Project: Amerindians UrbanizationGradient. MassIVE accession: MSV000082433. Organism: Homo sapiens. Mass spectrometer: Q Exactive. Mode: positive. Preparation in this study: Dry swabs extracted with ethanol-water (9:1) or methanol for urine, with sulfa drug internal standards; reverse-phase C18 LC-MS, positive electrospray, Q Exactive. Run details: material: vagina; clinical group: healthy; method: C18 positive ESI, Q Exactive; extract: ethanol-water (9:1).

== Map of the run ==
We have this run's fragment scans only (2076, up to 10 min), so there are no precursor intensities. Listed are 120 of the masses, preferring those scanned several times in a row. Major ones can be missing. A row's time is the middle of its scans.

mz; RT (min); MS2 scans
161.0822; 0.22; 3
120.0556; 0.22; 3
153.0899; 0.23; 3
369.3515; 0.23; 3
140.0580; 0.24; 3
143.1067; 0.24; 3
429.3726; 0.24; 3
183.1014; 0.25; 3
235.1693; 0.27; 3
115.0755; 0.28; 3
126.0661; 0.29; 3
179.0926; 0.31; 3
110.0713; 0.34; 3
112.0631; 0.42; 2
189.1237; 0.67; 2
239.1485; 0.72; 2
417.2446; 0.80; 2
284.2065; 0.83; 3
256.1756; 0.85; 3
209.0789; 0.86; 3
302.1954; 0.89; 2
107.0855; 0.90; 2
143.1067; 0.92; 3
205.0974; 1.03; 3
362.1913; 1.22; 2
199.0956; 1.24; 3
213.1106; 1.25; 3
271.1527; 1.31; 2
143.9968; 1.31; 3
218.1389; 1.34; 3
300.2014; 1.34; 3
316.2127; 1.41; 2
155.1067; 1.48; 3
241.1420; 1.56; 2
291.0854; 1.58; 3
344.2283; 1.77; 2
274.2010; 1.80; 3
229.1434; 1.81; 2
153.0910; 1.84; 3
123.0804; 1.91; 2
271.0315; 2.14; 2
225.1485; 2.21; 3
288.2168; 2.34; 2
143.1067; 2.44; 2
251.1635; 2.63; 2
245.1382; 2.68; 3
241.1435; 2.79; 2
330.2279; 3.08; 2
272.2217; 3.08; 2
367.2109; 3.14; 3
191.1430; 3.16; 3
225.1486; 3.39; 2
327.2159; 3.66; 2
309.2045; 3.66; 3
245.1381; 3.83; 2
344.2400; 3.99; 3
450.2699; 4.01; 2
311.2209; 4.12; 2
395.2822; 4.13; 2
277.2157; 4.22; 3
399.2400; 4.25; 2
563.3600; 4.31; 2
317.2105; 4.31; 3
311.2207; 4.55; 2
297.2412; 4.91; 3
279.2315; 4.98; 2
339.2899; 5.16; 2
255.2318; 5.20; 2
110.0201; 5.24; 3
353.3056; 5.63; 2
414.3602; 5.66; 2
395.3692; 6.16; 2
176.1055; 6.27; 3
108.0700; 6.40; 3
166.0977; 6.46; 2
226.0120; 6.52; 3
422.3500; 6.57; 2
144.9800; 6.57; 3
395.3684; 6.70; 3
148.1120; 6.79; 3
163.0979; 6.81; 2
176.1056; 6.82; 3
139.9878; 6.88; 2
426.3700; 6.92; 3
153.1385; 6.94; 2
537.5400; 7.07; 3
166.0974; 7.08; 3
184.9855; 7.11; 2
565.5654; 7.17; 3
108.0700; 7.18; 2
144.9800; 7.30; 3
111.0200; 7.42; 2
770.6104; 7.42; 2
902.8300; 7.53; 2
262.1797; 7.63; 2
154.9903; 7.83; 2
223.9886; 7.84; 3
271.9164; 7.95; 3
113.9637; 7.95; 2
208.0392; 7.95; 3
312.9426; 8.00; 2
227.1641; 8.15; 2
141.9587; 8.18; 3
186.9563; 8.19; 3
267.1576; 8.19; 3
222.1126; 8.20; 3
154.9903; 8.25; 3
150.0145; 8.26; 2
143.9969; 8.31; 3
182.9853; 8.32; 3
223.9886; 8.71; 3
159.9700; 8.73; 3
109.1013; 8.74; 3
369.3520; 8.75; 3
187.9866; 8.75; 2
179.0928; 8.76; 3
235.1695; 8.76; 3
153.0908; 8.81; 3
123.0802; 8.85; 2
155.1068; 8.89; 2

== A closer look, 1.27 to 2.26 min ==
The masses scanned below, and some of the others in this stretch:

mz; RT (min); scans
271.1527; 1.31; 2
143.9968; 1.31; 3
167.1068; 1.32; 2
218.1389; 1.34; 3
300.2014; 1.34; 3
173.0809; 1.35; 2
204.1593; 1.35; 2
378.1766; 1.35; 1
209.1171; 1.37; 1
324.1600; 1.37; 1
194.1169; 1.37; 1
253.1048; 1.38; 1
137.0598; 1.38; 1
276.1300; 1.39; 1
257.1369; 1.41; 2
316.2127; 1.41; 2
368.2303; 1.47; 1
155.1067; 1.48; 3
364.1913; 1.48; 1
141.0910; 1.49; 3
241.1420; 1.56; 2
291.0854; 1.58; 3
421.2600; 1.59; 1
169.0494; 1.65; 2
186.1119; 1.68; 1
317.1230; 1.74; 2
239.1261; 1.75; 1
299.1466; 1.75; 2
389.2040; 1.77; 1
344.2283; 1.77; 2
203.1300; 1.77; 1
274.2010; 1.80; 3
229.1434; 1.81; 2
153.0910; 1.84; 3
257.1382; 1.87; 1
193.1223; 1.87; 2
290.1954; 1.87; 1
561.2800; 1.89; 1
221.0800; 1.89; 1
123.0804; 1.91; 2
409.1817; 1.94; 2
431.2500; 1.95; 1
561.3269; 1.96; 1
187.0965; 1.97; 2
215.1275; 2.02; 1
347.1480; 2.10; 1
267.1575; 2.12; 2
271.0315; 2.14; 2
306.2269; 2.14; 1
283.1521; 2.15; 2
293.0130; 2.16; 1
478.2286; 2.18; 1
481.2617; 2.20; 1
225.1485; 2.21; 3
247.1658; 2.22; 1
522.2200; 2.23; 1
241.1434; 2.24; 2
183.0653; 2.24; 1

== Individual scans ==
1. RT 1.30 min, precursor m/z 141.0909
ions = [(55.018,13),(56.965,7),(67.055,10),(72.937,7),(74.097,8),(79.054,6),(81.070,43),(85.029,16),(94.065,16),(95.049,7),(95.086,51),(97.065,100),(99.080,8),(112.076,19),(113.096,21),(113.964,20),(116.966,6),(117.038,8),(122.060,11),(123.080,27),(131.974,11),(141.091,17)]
The ion is C8H13O2+. Estimated probability 1.00.
Ranked candidates:
0.22 3-(oxan-2-yl)propanoic acid, O=C(O)CCC1CCCCO1 as [M+H-H2O]+
0.10 Dimedone, CC1(C)CC(=O)CC(=O)C1 as [M+H]+
0.06 5-(1-hydroxy-2-methylpropyl)oxolan-2-one, CC(C)C(O)C1CCC(=O)O1 as [M+H-H2O]+
0.62 none of these
Peak formulas, by exact mass:
m/z 141.091 C8H13O2+ precursor
m/z 113.096 C7H13O+ loss of CO
m/z 99.080 C6H11O+ loss of C2H2O
m/z 97.065 C6H9O+ loss of C2H4O
m/z 95.086 C7H11+ loss of CH2O2
m/z 95.049 C6H7O+ loss of C2H6O
m/z 85.029 C4H5O2+ loss of C4H8
m/z 81.070 C6H9+ loss of C2H4O2
m/z 79.054 C6H7+ loss of C2H6O2
m/z 67.055 C5H7+ loss of C3H6O2
m/z 55.018 C3H3O+ loss of C5H10O

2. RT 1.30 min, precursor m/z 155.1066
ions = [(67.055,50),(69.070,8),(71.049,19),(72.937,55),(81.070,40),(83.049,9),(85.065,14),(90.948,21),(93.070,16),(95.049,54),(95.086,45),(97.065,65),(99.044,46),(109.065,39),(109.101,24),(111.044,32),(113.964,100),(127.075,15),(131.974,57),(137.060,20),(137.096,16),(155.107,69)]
Likely formula C9H14O2 ([M+H]+, ion C9H15O2+). Estimated probability 0.90.
Peak formulas, by exact mass:
m/z 155.107 C9H15O2+ precursor
m/z 137.096 C9H13O+ loss of H2O
m/z 127.075 C7H11O2+ loss of C2H4
m/z 111.044 C6H7O2+ loss of C3H8
m/z 109.101 C8H13+ loss of CH2O2
m/z 109.065 C7H9O+ loss of C2H6O
m/z 99.044 C5H7O2+ loss of C4H8
m/z 97.065 C6H9O+ loss of C3H6O
m/z 95.086 C7H11+ loss of C2H4O2
m/z 95.049 C6H7O+ loss of C3H8O
m/z 93.070 C7H9+ loss of C2H6O2
m/z 85.065 C5H9O+ loss of C4H6O
m/z 83.049 C5H7O+ loss of C4H8O
m/z 81.070 C6H9+ loss of C3H6O2
m/z 71.049 C4H7O+ loss of C5H8O
m/z 69.070 C5H9+ loss of C4H6O2
m/z 67.055 C5H7+ loss of C4H8O2

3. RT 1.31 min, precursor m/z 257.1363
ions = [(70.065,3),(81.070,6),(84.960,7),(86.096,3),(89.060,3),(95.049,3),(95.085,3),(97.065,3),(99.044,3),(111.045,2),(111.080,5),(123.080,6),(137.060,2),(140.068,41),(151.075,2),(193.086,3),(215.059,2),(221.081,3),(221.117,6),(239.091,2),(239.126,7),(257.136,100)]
Losses from the precursor: H2O to 239.126. Small ions: 95.085 C7H11+, 89.060 C4H9O2+, 86.096 C5H12N+, 81.070 C6H9+, 70.065 C4H8N+. No confident formula. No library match.

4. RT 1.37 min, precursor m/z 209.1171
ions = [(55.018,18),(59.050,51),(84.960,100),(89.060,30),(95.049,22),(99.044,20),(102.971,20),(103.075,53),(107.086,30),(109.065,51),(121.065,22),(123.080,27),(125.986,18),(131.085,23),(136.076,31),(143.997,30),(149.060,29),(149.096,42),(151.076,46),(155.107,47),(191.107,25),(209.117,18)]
Losses from the precursor: H2O to 191.107, C2H4O2 to 149.096. Small ions: 136.076 C8H10NO+, 131.085 C10H11+, 107.086 C8H11+, 89.060 C4H9O2+, 59.050 C3H7O+, 55.018 C3H3O+. Commonly read as 136.076 (tyrosine immonium), 89.060 (polyethylene glycol unit), though other structures fit. No confident formula. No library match.

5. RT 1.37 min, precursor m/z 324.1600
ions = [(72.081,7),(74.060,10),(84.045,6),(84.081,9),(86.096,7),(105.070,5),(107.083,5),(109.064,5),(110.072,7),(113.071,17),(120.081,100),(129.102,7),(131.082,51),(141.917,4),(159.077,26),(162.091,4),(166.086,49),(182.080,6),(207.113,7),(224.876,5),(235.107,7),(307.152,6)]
Small ions: 131.082 C5H11N2O2+, 120.081 C8H10N+, 113.071 C5H9N2O+, 86.096 C5H12N+, 84.081 C5H10N+, 84.045 C4H6NO+, 74.060 C3H8NO+, 72.081 C4H10N+. Commonly read as 120.081 (phenylalanine immonium), though other structures fit. No confident formula. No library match.

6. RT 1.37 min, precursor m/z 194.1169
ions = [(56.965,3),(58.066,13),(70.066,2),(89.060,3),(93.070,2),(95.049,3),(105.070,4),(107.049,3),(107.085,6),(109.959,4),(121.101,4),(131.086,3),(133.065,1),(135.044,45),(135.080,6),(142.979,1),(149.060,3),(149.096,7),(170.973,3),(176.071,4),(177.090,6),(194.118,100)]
The ion is C11H16NO2+. Estimated probability 0.99.
Peak formulas, by exact mass:
m/z 194.118 C11H16NO2+ precursor
m/z 149.096 C10H13O+ loss of CH3NO
m/z 149.060 C9H9O2+ loss of C2H7N
m/z 135.080 C9H11O+ loss of C2H5NO
m/z 135.044 C8H7O2+ loss of C3H9N
m/z 131.086 C10H11+ loss of CH5NO2
m/z 107.085 C8H11+ loss of C3H5NO2
m/z 107.049 C7H7O+ loss of C4H9NO
m/z 105.070 C8H9+ loss of C3H7NO2
m/z 95.049 C6H7O+ loss of C5H9NO
m/z 93.070 C7H9+ loss of C4H7NO2

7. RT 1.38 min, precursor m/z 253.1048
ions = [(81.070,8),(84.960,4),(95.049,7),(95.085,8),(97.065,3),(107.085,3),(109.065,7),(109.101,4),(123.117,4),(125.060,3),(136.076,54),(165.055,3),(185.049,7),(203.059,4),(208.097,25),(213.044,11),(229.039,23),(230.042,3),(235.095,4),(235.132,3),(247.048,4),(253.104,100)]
The ion is C11H18NaO5+. This scan alone may not settle the call. Some main peaks are unassigned, so the spectrum may be mixed.

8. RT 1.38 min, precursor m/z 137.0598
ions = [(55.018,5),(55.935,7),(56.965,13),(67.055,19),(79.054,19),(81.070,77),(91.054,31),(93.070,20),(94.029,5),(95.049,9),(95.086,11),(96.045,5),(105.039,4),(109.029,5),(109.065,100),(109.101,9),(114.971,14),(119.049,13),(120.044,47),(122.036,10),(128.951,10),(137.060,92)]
Likely formula C8H8O2 ([M+H]+, ion C8H9O2+). Estimated probability 0.78.
Ranked candidates for C8H8O2 [M+H]+:
0.05 4-ethylcyclohexa-3,5-diene-1,2-dione, CCC1=CC(=O)C(=O)C=C1
0.05 3-ethylcyclohexa-3,5-diene-1,2-dione, CCC1=CC=CC(=O)C1=O
0.04 2,6-Dimethylbenzoquinone, CC1=CC(=O)C=C(C)C1=O
0.86 none of these
Peak formulas, by exact mass:
m/z 137.060 C8H9O2+ precursor
m/z 122.036 C7H6O2+•
m/z 119.049 C8H7O+ loss of H2O
m/z 109.065 C7H9O+ loss of CO
m/z 109.029 C6H5O2+ loss of C2H4
m/z 95.049 C6H7O+ loss of C2H2O
m/z 93.070 C7H9+ loss of CO2
m/z 91.054 C7H7+ loss of CH2O2
m/z 81.070 C6H9+ loss of C2O2
m/z 79.054 C6H7+ loss of C2H2O2
m/z 67.055 C5H7+ loss of C3H2O2
m/z 55.018 C3H3O+ loss of C5H6O

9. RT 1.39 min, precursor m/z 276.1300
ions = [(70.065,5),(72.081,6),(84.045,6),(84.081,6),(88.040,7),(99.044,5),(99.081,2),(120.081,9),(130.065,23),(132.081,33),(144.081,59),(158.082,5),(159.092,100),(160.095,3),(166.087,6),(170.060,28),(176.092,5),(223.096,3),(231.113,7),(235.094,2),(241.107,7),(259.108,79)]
Small ions: 132.081 C9H10N+, 72.081 C4H10N+. No confident formula. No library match.

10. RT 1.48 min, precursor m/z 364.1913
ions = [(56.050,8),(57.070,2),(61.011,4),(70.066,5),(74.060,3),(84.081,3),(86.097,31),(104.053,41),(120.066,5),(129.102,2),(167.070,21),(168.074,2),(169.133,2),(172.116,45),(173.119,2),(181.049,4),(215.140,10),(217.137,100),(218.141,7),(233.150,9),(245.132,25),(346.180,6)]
Likely formula C15H29N3O5S ([M+H]+, ion C15H30N3O5S+). Estimated probability 0.99.
Peak formulas, by exact mass:
m/z 346.180 C15H28N3O4S+ loss of H2O
m/z 245.132 C11H21N2O2S+ loss of C4H9NO3
m/z 233.150 C10H21N2O4+ loss of C5H9NOS
m/z 217.137 C10H21N2OS+ loss of C5H9NO4
m/z 215.140 C10H19N2O3+ loss of C5H11NO2S
m/z 181.049 C9H9O4+
m/z 172.116 C9H18NS+ loss of C6H12N2O5
m/z 167.070 C9H11O3+
m/z 120.066 C4H10NO3+
m/z 104.053 C4H10NS+
m/z 86.097 C5H12N+
m/z 70.066 C4H8N+
m/z 61.011 C2H5S+
m/z 56.050 C3H6N+

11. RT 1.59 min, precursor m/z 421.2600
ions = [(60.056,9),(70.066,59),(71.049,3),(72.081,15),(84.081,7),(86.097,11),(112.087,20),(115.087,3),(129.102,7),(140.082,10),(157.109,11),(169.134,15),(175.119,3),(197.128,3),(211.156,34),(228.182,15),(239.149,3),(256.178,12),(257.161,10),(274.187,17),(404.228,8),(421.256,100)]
Small ions: 140.082 C6H10N3O+, 86.097 C5H12N+, 84.081 C5H10N+, 72.081 C4H10N+, 71.049 C4H7O+, 70.066 C4H8N+. Commonly read as 86.097 (leucine or isoleucine immonium), 70.066 (proline immonium), though other structures fit. No confident formula. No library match.

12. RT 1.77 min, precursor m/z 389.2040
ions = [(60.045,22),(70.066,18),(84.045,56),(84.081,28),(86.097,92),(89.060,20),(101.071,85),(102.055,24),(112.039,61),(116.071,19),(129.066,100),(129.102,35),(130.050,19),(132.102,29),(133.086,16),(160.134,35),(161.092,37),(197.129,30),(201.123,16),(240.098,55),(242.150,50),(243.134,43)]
Likely formula C16H28N4O7 ([M+H]+, ion C16H29N4O7+). Estimated probability 0.99.
Peak formulas, by exact mass:
m/z 243.134 C11H19N2O4+ loss of C5H10N2O3
m/z 242.150 C11H20N3O3+ loss of C5H9NO4
m/z 240.098 C10H14N3O4+ loss of C6H15NO3
m/z 201.123 C9H17N2O3+ loss of C7H12N2O4
m/z 197.129 C10H17N2O2+ loss of C6H12N2O5
m/z 161.092 C6H13N2O3+
m/z 160.134 C8H18NO2+
m/z 132.102 C6H14NO2+
m/z 130.050 C5H8NO3+
m/z 129.102 C6H13N2O+
m/z 129.066 C5H9N2O2+
m/z 116.071 C5H10NO2+
m/z 112.039 C5H6NO2+
m/z 102.055 C4H8NO2+
m/z 101.071 C4H9N2O+
m/z 89.060 C4H9O2+
m/z 86.097 C5H12N+
m/z 84.081 C5H10N+
m/z 84.045 C4H6NO+
m/z 70.066 C4H8N+
m/z 60.045 C2H6NO+

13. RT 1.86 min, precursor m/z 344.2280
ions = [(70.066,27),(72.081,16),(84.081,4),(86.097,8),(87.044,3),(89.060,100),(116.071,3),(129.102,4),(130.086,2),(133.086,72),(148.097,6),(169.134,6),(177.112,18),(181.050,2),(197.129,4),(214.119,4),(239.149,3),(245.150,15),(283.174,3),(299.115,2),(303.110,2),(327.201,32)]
The ion is C14H34NO8+. Estimated probability 1.00.
Peak formulas, by exact mass:
m/z 327.201 C14H31O8+ loss of NH3
m/z 177.112 C8H17O4+
m/z 89.060 C4H9O2+

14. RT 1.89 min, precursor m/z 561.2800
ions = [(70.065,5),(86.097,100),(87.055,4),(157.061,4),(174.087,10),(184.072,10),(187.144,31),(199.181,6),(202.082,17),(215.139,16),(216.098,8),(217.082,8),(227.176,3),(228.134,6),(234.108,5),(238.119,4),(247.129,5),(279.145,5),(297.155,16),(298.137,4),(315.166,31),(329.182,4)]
Small ions: 86.097 C5H12N+, 70.065 C4H8N+. No confident formula. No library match.

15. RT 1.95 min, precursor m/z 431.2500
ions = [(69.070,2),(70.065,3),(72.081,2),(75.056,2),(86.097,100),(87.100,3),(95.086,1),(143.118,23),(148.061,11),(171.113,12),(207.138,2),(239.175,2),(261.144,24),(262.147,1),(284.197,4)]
Likely formula C19H34N4O7 ([M+H]+, ion C19H35N4O7+). Estimated probability 0.99.
Ranked candidates for C19H34N4O7 [M+H]+:
0.08 CCC(C)C(NC(=O)CN)C(=O)NC(C(=O)NC(CCC(=O)O)C(=O)O)C(C)CC (in silico)
0.04 CCC(C)C(NC(=O)CN)C(=O)NC(CC(C)C)C(=O)NC(CCC(=O)O)C(=O)O (in silico)
0.04 CC(C)CC(N)C(=O)NCC(=O)NC(CC(C)C)C(=O)NC(CCC(=O)O)C(=O)O
0.84 none of these
Peak formulas, by exact mass:
m/z 284.197 C14H26N3O3+ loss of C5H9NO4
m/z 261.144 C11H21N2O5+ loss of C8H14N2O2
m/z 171.113 C8H15N2O2+
m/z 148.061 C5H10NO4+
m/z 143.118 C7H15N2O+
m/z 86.097 C5H12N+

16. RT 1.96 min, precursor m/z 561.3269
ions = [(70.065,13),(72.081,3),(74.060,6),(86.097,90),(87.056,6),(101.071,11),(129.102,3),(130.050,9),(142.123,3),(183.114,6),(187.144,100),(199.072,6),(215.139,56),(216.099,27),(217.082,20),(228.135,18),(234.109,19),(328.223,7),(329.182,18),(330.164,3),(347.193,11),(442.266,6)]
Likely formula C24H44N6O9 ([M+H]+, ion C24H45N6O9+). Estimated probability 1.00. Class: Carboxylic acids and derivatives.
Peak formulas, by exact mass:
m/z 442.266 C20H36N5O6+ loss of C4H9NO3
m/z 347.193 C14H27N4O6+
m/z 328.223 C16H30N3O4+
m/z 234.109 C8H16N3O5+
m/z 228.135 C10H18N3O3+
m/z 216.099 C8H14N3O4+
m/z 215.139 C10H19N2O3+
m/z 187.144 C9H19N2O2+
m/z 183.114 C9H15N2O2+
m/z 130.050 C5H8NO3+
m/z 101.071 C4H9N2O+
m/z 87.056 C3H7N2O+
m/z 86.097 C5H12N+
m/z 74.060 C3H8NO+
m/z 70.065 C4H8N+

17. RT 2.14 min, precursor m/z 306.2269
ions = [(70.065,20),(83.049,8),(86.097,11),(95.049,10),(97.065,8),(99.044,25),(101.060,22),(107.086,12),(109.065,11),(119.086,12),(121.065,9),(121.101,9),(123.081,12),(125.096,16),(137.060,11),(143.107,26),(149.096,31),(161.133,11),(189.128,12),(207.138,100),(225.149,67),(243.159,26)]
The ion is C15H32NO5+. Estimated probability 0.93.
Peak formulas, by exact mass:
m/z 243.159 C13H23O4+
m/z 225.149 C13H21O3+
m/z 207.138 C13H19O2+
m/z 189.128 C13H17O+
m/z 161.133 C12H17+
m/z 149.096 C10H13O+
m/z 143.107 C8H15O2+ loss of C7H17NO3
m/z 137.060 C8H9O2+
m/z 121.065 C8H9O+
m/z 119.086 C9H11+
m/z 109.065 C7H9O+
m/z 107.086 C8H11+
m/z 101.060 C5H9O2+
m/z 99.044 C5H7O2+
m/z 97.065 C6H9O+
m/z 95.049 C6H7O+
m/z 83.049 C5H7O+

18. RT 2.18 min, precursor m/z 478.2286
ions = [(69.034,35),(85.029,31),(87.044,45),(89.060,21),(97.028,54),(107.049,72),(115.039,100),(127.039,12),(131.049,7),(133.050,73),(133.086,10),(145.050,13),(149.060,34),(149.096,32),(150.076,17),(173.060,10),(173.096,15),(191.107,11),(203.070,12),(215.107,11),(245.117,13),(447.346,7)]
The ion is C21H36NO11+. Estimated probability 1.00. Class: Fatty Acyls.
Peak formulas, by exact mass:
m/z 245.117 C15H17O3+
m/z 215.107 C14H15O2+
m/z 203.070 C12H11O3+
m/z 191.107 C12H15O2+
m/z 173.096 C12H13O+
m/z 173.060 C11H9O2+
m/z 150.076 C5H12NO4+
m/z 149.096 C10H13O+
m/z 149.060 C9H9O2+
m/z 145.050 C6H9O4+
m/z 133.050 C5H9O4+
m/z 131.049 C9H7O+
m/z 127.039 C6H7O3+
m/z 115.039 C5H7O3+
m/z 107.049 C7H7O+
m/z 97.028 C5H5O2+
m/z 89.060 C4H9O2+
m/z 87.044 C4H7O2+
m/z 85.029 C4H5O2+
m/z 69.034 C4H5O+

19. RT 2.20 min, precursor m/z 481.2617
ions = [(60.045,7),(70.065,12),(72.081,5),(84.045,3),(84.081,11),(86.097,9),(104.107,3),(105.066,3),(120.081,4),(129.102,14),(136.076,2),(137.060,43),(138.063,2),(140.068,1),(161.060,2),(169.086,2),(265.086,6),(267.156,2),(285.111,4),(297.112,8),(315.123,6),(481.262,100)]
Small ions: 136.076 C8H10NO+, 120.081 C8H10N+, 105.066 C3H9N2O2+, 104.107 C5H14NO+, 86.097 C5H12N+, 84.081 C5H10N+, 84.045 C4H6NO+, 72.081 C4H10N+, 70.065 C4H8N+, 60.045 C2H6NO+. Commonly read as 86.097 (leucine or isoleucine immonium), 84.081 (lysine or pipecolate immonium), 70.065 (proline immonium), though other structures fit. No confident formula. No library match.

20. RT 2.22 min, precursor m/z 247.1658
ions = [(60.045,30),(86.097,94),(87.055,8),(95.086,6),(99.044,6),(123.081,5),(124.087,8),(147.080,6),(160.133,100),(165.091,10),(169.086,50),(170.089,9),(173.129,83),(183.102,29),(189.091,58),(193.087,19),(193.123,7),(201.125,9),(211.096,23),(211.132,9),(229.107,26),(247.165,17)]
Likely formula C11H22N2O4 ([M+H]+, ion C11H23N2O4+). Estimated probability 0.99.
Peak formulas, by exact mass:
m/z 247.165 C11H23N2O4+ precursor
m/z 183.102 C10H15O3+
m/z 173.129 C8H17N2O2+ loss of C3H6O2
m/z 169.086 C9H13O3+
m/z 165.091 C10H13O2+
m/z 160.133 C8H18NO2+ loss of C3H5NO2
m/z 147.080 C10H11O+
m/z 99.044 C5H7O2+ loss of C6H16N2O2
m/z 95.086 C7H11+ loss of C4H12N2O4
m/z 87.055 C3H7N2O+ loss of C8H16O3
m/z 86.097 C5H12N+ loss of C6H11NO4
m/z 60.045 C2H6NO+ loss of C9H17NO3

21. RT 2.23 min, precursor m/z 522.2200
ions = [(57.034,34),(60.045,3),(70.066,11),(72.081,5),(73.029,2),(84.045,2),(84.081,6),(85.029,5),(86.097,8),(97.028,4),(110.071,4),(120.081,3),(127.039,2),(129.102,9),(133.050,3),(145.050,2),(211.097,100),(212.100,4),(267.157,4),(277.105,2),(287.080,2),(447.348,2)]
Likely formula C22H32O13 ([M+NH4]+, ion C22H36NO13+). Estimated probability 0.72.
Peak formulas, by exact mass:
m/z 211.097 C11H15O4+
m/z 97.028 C5H5O2+
m/z 85.029 C4H5O2+
m/z 57.034 C3H5O+

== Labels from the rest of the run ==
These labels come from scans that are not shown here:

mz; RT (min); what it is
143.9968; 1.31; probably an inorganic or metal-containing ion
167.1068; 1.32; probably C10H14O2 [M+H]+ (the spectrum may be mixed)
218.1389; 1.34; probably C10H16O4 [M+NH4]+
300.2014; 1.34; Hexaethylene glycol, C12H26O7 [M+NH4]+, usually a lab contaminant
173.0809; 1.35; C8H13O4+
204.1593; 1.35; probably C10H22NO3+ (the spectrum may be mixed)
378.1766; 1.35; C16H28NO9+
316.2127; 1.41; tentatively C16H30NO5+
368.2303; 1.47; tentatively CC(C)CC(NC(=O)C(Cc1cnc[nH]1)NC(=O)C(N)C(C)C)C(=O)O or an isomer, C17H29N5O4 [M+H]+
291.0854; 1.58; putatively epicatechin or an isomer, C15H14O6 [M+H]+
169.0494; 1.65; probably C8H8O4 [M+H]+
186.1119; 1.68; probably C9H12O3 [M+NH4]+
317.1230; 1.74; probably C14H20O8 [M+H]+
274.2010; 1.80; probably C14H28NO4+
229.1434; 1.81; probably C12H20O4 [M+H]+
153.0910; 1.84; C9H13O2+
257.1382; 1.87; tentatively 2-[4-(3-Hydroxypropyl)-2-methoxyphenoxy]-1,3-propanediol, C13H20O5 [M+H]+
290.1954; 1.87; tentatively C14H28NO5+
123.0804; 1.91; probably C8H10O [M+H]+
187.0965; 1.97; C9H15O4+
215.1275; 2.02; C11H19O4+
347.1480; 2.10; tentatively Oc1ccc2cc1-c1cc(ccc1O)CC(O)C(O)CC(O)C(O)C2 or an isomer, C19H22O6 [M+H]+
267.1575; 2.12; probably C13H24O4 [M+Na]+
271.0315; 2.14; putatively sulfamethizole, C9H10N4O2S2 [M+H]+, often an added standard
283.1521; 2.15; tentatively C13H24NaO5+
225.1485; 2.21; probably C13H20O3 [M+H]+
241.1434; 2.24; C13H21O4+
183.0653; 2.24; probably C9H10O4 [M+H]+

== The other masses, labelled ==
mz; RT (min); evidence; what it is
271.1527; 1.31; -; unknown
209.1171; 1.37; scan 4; unknown
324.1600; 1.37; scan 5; unknown
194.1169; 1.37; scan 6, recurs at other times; C11H16NO2+ (perhaps background, or a peak's tail)
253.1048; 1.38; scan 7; probably C11H18NaO5+ (the spectrum may be mixed)
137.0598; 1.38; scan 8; probably C8H8O2 [M+H]+
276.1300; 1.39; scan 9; unknown
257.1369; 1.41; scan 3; unknown
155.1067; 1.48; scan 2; probably C9H14O2 [M+H]+
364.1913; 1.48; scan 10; probably C15H29N3O5S [M+H]+
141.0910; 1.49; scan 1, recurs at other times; C8H13O2+ (perhaps background, or a peak's tail)
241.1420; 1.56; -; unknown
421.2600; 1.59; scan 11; unknown
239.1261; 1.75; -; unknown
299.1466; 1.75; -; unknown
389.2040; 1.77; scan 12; probably C16H28N4O7 [M+H]+
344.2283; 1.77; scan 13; C14H34NO8+
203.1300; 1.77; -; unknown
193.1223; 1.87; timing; probably [M+H-2H2O]+ of the molecule that gives 229.1434 (C12H20O4)
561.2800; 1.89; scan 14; unknown
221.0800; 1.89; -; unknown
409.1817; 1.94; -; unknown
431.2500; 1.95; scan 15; probably C19H34N4O7 [M+H]+
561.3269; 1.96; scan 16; probably C24H44N6O9 [M+H]+
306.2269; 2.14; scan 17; C15H32NO5+
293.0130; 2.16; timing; probably [M+Na]+ of the molecule that gives 271.0315 (putatively sulfamethizole), often an added standard
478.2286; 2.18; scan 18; C21H36NO11+
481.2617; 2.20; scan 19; unknown
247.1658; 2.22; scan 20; probably C11H22N2O4 [M+H]+
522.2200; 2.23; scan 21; probably C22H32O13 [M+NH4]+

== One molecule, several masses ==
- At 1.81 min, 2 masses probably come from one molecule, C12H20O4: 229.1434 [M+H]+ and 193.1223 [M+H-2H2O]+.
- At 2.14 min, 2 masses probably come from one molecule, putatively sulfamethizole (C9H10N4O2S2), often an added standard: 271.0315 [M+H]+ and 293.0130 [M+Na]+.